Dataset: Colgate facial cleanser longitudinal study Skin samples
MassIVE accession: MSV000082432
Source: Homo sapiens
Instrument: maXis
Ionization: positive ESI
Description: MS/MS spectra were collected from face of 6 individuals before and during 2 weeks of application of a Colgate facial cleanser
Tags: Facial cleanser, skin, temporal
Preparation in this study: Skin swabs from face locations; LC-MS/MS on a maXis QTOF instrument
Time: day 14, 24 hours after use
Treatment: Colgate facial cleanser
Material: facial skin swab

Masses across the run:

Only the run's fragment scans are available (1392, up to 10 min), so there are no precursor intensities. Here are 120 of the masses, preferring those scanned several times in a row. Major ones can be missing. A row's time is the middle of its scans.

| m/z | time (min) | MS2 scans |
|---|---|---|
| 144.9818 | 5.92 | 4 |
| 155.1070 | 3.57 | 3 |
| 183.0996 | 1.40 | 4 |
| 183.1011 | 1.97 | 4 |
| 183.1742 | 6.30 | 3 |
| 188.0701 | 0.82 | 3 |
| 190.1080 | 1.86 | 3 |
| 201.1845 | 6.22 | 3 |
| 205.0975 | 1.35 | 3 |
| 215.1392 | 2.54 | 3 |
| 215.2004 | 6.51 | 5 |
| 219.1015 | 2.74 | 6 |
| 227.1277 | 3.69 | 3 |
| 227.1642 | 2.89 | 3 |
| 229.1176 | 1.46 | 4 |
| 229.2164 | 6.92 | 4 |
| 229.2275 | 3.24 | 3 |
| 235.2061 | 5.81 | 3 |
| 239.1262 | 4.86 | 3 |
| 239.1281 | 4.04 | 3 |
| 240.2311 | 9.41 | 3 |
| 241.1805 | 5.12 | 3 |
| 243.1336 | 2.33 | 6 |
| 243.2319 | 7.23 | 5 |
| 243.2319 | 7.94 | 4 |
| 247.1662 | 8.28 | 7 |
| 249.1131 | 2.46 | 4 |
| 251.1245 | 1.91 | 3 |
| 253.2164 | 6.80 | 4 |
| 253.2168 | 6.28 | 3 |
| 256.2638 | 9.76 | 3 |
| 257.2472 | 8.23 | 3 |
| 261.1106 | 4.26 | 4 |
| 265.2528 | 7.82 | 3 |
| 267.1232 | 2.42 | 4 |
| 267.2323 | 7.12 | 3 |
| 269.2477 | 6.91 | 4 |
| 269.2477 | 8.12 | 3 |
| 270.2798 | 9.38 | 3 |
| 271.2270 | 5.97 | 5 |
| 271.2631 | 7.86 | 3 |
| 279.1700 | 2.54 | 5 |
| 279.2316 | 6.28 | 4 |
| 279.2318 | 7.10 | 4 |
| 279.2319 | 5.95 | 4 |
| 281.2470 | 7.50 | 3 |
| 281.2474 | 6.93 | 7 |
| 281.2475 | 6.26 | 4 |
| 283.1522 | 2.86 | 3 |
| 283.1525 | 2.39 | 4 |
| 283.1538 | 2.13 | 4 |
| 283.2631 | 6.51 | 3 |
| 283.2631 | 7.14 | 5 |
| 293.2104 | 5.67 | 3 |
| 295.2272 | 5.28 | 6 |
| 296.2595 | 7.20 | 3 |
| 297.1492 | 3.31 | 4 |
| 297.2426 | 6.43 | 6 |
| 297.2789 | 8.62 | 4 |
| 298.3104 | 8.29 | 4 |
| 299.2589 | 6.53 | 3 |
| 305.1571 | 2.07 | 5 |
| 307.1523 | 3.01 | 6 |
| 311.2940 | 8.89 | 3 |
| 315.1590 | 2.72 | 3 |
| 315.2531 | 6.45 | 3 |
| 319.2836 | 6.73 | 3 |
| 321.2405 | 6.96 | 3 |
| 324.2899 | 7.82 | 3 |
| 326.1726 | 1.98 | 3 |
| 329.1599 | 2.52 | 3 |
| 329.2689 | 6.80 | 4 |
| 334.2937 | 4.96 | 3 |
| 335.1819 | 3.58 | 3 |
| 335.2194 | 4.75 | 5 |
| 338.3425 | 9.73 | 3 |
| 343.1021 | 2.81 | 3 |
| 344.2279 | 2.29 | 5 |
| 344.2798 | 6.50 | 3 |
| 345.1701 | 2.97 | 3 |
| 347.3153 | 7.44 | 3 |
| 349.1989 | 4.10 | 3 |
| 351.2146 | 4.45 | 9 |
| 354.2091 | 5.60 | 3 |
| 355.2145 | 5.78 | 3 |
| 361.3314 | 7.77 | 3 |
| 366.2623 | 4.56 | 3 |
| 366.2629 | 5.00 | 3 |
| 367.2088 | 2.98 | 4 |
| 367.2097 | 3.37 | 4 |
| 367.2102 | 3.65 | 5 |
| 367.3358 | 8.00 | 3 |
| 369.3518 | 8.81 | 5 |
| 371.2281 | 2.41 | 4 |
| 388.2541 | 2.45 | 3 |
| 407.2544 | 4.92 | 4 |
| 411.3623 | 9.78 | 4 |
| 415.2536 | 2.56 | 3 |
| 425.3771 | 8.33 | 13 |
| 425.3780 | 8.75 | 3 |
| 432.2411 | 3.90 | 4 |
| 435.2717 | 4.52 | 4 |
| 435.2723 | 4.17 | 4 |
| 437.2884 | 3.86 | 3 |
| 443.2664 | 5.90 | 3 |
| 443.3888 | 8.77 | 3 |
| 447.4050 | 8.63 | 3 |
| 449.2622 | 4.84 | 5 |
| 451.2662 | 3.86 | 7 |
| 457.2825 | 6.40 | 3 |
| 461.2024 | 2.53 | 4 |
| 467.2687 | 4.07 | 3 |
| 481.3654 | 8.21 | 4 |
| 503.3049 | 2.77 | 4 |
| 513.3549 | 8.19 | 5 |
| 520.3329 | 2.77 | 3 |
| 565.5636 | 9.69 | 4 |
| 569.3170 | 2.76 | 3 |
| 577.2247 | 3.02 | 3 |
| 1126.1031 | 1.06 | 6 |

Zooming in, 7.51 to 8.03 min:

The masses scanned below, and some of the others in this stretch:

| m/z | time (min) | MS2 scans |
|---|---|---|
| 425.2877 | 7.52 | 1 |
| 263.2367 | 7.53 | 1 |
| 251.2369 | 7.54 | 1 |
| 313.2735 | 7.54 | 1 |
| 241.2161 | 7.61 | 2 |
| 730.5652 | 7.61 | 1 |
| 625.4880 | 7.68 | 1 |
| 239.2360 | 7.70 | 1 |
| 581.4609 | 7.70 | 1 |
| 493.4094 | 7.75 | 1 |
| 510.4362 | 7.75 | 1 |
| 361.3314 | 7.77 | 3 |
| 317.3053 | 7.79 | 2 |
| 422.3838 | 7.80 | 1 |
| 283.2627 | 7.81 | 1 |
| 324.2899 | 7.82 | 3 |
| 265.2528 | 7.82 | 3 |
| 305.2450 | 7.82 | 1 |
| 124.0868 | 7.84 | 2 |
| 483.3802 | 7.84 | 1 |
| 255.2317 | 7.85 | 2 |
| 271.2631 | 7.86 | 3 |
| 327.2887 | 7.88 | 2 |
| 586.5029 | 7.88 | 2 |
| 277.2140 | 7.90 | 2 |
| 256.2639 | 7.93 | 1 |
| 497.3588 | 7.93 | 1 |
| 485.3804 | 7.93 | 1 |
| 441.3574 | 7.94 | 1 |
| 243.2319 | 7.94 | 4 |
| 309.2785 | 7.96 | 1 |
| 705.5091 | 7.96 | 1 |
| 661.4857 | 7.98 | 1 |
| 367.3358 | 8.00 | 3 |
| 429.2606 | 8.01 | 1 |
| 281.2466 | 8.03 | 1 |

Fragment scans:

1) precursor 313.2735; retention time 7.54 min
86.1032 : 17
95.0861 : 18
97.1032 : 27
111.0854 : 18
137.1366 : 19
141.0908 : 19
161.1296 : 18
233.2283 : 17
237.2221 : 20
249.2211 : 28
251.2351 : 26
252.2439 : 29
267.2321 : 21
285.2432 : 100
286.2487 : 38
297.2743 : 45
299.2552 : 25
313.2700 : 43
Fragment formulas: 285.2432 C17H33O3+, 267.2321 C17H31O2+, 251.2351 C17H31O+, 249.2211 C17H29O+. Best ion formula, uncertain: C19H37O3+. Confidence 0.87.

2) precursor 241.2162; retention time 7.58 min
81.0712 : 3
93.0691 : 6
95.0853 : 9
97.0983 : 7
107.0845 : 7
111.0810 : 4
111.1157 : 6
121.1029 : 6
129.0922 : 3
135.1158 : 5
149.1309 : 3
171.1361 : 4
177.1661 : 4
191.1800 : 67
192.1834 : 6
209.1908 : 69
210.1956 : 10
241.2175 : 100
Fragment formulas: 209.1908 C14H25O+, 191.1800 C14H23+. Tentatively the lipid FA 14:1 methyl ester (C15H28O2, [M+H]+). Confidence 0.52.

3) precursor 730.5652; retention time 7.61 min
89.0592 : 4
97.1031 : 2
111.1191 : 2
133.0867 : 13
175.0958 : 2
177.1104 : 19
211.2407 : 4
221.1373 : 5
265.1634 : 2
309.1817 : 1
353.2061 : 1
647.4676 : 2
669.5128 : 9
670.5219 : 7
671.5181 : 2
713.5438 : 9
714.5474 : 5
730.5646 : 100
Peaks explained: 713.5438 C37H77O12+, 669.5128 C35H73O11+, 221.1373 C10H21O5+, 211.2407 C15H31+, 133.0867 C6H13O3+, 89.0592 C4H9O2+. C37H80NO12+; most likely C37H76O12 as [M+NH4]+. No structure assigned. Confidence 0.75.
Ranked candidates for C37H76O12 [M+NH4]+:
0.15 CCCCCCCCCCCCCCCOCCOCCOCCOCCOCCOCCOCCOCCOCCOCCOCCO
0.85 not listed

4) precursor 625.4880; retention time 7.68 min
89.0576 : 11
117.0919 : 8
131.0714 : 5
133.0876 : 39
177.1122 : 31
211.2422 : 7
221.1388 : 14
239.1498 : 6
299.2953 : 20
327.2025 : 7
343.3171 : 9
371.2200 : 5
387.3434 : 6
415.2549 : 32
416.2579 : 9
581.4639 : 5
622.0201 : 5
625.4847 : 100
Fragment formulas: 415.2549 C18H39O10+, 299.2953 C19H39O2+, 177.1122 C8H17O4+. Composition C33H69O10+; not identified further. Confidence 0.97.

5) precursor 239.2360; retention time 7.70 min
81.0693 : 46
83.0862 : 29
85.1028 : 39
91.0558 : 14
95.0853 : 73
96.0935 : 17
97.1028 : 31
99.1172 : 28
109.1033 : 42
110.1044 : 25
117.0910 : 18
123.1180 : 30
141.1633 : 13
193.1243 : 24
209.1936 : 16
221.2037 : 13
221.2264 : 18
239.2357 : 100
C16H31O+; most likely C16H32O2 as [M+H-H2O]+. No structure assigned. This scan alone may not settle the call. Confidence 0.73.
Ranked candidates for C16H32O2 [M+H-H2O]+:
0.26 Palmitic acid, CCCCCCCCCCCCCCCC(=O)O
0.06 2,3-dimethyltetradecanoic acid, CCCCCCCCCCCC(C)C(C)C(=O)O
0.03 3,5-dimethyl-tetradecanoic acid, CCCCCCCCCC(C)CC(C)CC(=O)O
0.65 not listed

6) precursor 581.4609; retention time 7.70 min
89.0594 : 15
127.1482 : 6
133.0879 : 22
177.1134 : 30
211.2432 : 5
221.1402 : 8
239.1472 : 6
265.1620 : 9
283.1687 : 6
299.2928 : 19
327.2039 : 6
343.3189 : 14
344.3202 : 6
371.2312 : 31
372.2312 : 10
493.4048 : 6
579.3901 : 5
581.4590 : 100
Assigned ions: 343.3189 C21H43O3+, 299.2928 C19H39O2+. C31H65O9+; most likely C31H64O9 as [M+H]+. No structure assigned.

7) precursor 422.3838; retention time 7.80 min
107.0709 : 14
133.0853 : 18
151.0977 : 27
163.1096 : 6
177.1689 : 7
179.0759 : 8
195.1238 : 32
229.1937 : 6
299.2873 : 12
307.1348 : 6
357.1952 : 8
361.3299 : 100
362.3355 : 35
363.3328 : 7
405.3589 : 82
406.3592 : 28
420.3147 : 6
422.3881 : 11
Best ion formula, uncertain: C23H52NO5+. This scan alone may not settle the call. Confidence 0.73.
Ranked candidates for C23H48O5 [M+NH4]+:
0.24 2-[2-[2-(2-pentadecoxyethoxy)ethoxy]ethoxy]ethanol, CCCCCCCCCCCCCCCOCCOCCOCCOCCO
0.76 not listed

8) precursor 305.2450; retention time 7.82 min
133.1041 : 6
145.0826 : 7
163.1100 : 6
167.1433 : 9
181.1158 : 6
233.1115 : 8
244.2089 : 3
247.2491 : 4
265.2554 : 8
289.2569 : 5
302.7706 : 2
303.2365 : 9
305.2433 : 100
Composition C18H34NaO2+; not identified further. This ion alone may not settle the call.

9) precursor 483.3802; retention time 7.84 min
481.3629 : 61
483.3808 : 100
Best ion formula, uncertain: C30H52NaO3+. This scan alone may not settle the call.

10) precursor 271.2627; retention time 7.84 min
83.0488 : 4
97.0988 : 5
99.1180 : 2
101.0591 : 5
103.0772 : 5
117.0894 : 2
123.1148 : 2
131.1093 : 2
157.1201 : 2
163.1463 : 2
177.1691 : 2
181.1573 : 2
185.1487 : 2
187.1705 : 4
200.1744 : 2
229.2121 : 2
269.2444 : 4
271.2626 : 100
Assigned ions: 101.0591 C5H9O2+, 83.0488 C5H7O+. Composition C17H35O2+; not identified further.

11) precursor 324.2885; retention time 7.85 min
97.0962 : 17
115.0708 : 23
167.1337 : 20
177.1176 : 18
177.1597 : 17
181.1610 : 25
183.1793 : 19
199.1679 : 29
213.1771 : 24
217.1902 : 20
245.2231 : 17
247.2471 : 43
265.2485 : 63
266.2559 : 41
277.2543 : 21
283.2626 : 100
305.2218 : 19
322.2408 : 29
Fragments: 283.2626 C18H35O2+, 199.1679 C12H23O2+. Best ion formula, uncertain: C20H38NO2+. Some main peaks are unassigned, so the spectrum may be mixed.

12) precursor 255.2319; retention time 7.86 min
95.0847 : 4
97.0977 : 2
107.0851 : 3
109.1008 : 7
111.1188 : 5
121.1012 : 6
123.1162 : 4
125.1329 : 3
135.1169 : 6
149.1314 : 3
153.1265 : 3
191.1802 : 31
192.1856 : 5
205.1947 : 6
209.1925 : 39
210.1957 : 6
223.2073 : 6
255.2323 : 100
Fragments: 191.1802 C14H23+, 121.1012 C9H13+, 109.1008 C8H13+. Composition C16H31O2+; not identified further. Confidence 1.00. Likely class: Fatty Acyls. Possibly formed in the source.

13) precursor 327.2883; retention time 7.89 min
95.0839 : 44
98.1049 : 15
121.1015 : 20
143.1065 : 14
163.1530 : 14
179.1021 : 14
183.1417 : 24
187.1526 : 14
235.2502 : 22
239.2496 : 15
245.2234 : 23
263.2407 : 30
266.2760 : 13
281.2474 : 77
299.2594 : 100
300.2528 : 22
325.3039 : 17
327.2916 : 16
Assigned ions: 299.2594 C18H35O3+, 281.2474 C18H33O2+, 121.1015 C9H13+. Best ion formula, uncertain: C20H39O3+. Some main peaks are unassigned, so the spectrum may be mixed.

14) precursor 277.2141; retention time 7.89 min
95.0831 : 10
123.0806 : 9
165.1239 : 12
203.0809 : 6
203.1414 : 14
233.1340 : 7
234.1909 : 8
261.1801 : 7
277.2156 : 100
Best ion formula, uncertain: C18H29O2+. Possibly formed in the source.

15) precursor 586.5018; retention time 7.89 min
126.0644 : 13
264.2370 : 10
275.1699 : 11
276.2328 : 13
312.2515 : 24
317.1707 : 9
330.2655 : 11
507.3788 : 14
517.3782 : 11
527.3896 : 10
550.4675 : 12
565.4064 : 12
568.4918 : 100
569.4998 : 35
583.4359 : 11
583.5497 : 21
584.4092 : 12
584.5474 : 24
Assigned ions: 568.4918 C34H66NO5+, 330.2655 C18H36NO4+, 312.2515 C18H34NO3+, 276.2328 C18H30NO+. Best ion formula, uncertain: C34H68NO6+. Confidence 0.84.

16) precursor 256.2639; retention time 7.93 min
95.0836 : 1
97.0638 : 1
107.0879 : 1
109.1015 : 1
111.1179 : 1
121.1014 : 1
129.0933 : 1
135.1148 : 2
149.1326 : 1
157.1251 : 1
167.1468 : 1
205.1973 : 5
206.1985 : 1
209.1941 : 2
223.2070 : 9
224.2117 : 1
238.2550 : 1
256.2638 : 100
Best ion formula, uncertain: C16H34NO+. This scan alone may not settle the call.

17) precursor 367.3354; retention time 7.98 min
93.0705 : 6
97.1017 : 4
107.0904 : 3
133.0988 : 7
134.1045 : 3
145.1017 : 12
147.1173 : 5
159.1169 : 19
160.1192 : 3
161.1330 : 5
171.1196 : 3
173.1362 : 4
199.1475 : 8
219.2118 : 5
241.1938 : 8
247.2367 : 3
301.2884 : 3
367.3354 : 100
Assigned product ions: 159.1169 C12H15+, 145.1017 C11H13+. Composition C27H43+; not identified further. Confidence 0.99.

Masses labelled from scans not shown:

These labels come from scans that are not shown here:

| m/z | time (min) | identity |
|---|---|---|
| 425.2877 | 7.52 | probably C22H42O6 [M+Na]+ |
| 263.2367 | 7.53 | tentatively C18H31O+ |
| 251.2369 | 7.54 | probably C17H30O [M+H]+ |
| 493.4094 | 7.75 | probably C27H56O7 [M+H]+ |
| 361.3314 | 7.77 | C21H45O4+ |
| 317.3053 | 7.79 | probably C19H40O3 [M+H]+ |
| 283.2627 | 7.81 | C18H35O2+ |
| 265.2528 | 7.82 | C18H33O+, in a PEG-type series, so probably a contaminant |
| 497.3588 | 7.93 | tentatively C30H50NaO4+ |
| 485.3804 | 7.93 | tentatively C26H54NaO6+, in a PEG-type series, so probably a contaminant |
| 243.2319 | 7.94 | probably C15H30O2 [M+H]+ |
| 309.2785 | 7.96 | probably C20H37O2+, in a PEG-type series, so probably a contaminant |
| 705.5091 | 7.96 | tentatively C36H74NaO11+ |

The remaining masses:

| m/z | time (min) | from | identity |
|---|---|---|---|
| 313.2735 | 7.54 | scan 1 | tentatively C19H37O3+ |
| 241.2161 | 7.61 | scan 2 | tentatively FA 14:1 methyl ester, C15H28O2 [M+H]+ |
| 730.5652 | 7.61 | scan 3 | probably C37H76O12 [M+NH4]+ |
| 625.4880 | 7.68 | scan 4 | C33H69O10+ |
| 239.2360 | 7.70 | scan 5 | probably C16H32O2 [M+H-H2O]+ |
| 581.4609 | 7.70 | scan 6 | probably C31H64O9 [M+H]+ |
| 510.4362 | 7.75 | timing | probably [M+NH4]+ of the molecule that gives 493.4094 (C27H56O7) |
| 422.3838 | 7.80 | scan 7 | tentatively C23H52NO5+ |
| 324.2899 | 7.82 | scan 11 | tentatively C20H38NO2+ (the spectrum may be mixed) |
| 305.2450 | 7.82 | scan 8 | probably C18H34NaO2+ |
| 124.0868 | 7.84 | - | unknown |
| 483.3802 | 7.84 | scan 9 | tentatively C30H52NaO3+ |
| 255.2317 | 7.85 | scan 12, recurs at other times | C16H31O2+ (perhaps background, or a peak's tail) |
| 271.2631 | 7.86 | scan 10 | probably C17H35O2+ |
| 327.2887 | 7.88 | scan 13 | tentatively C20H39O3+ (the spectrum may be mixed) |
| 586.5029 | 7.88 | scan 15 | tentatively C34H68NO6+ |
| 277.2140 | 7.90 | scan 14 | tentatively C18H29O2+ |
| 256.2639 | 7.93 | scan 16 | tentatively C16H34NO+ |
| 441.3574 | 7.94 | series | probably a PEG-type polymer or detergent, one of a series 44.026 Da apart in neutral mass |
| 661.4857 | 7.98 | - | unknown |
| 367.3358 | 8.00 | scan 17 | C27H43+ |
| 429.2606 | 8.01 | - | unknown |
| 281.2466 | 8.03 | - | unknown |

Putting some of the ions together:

- At 7.75 min, 2 masses probably come from one molecule, C27H56O7: 493.4094 [M+H]+ and 510.4362 [M+NH4]+.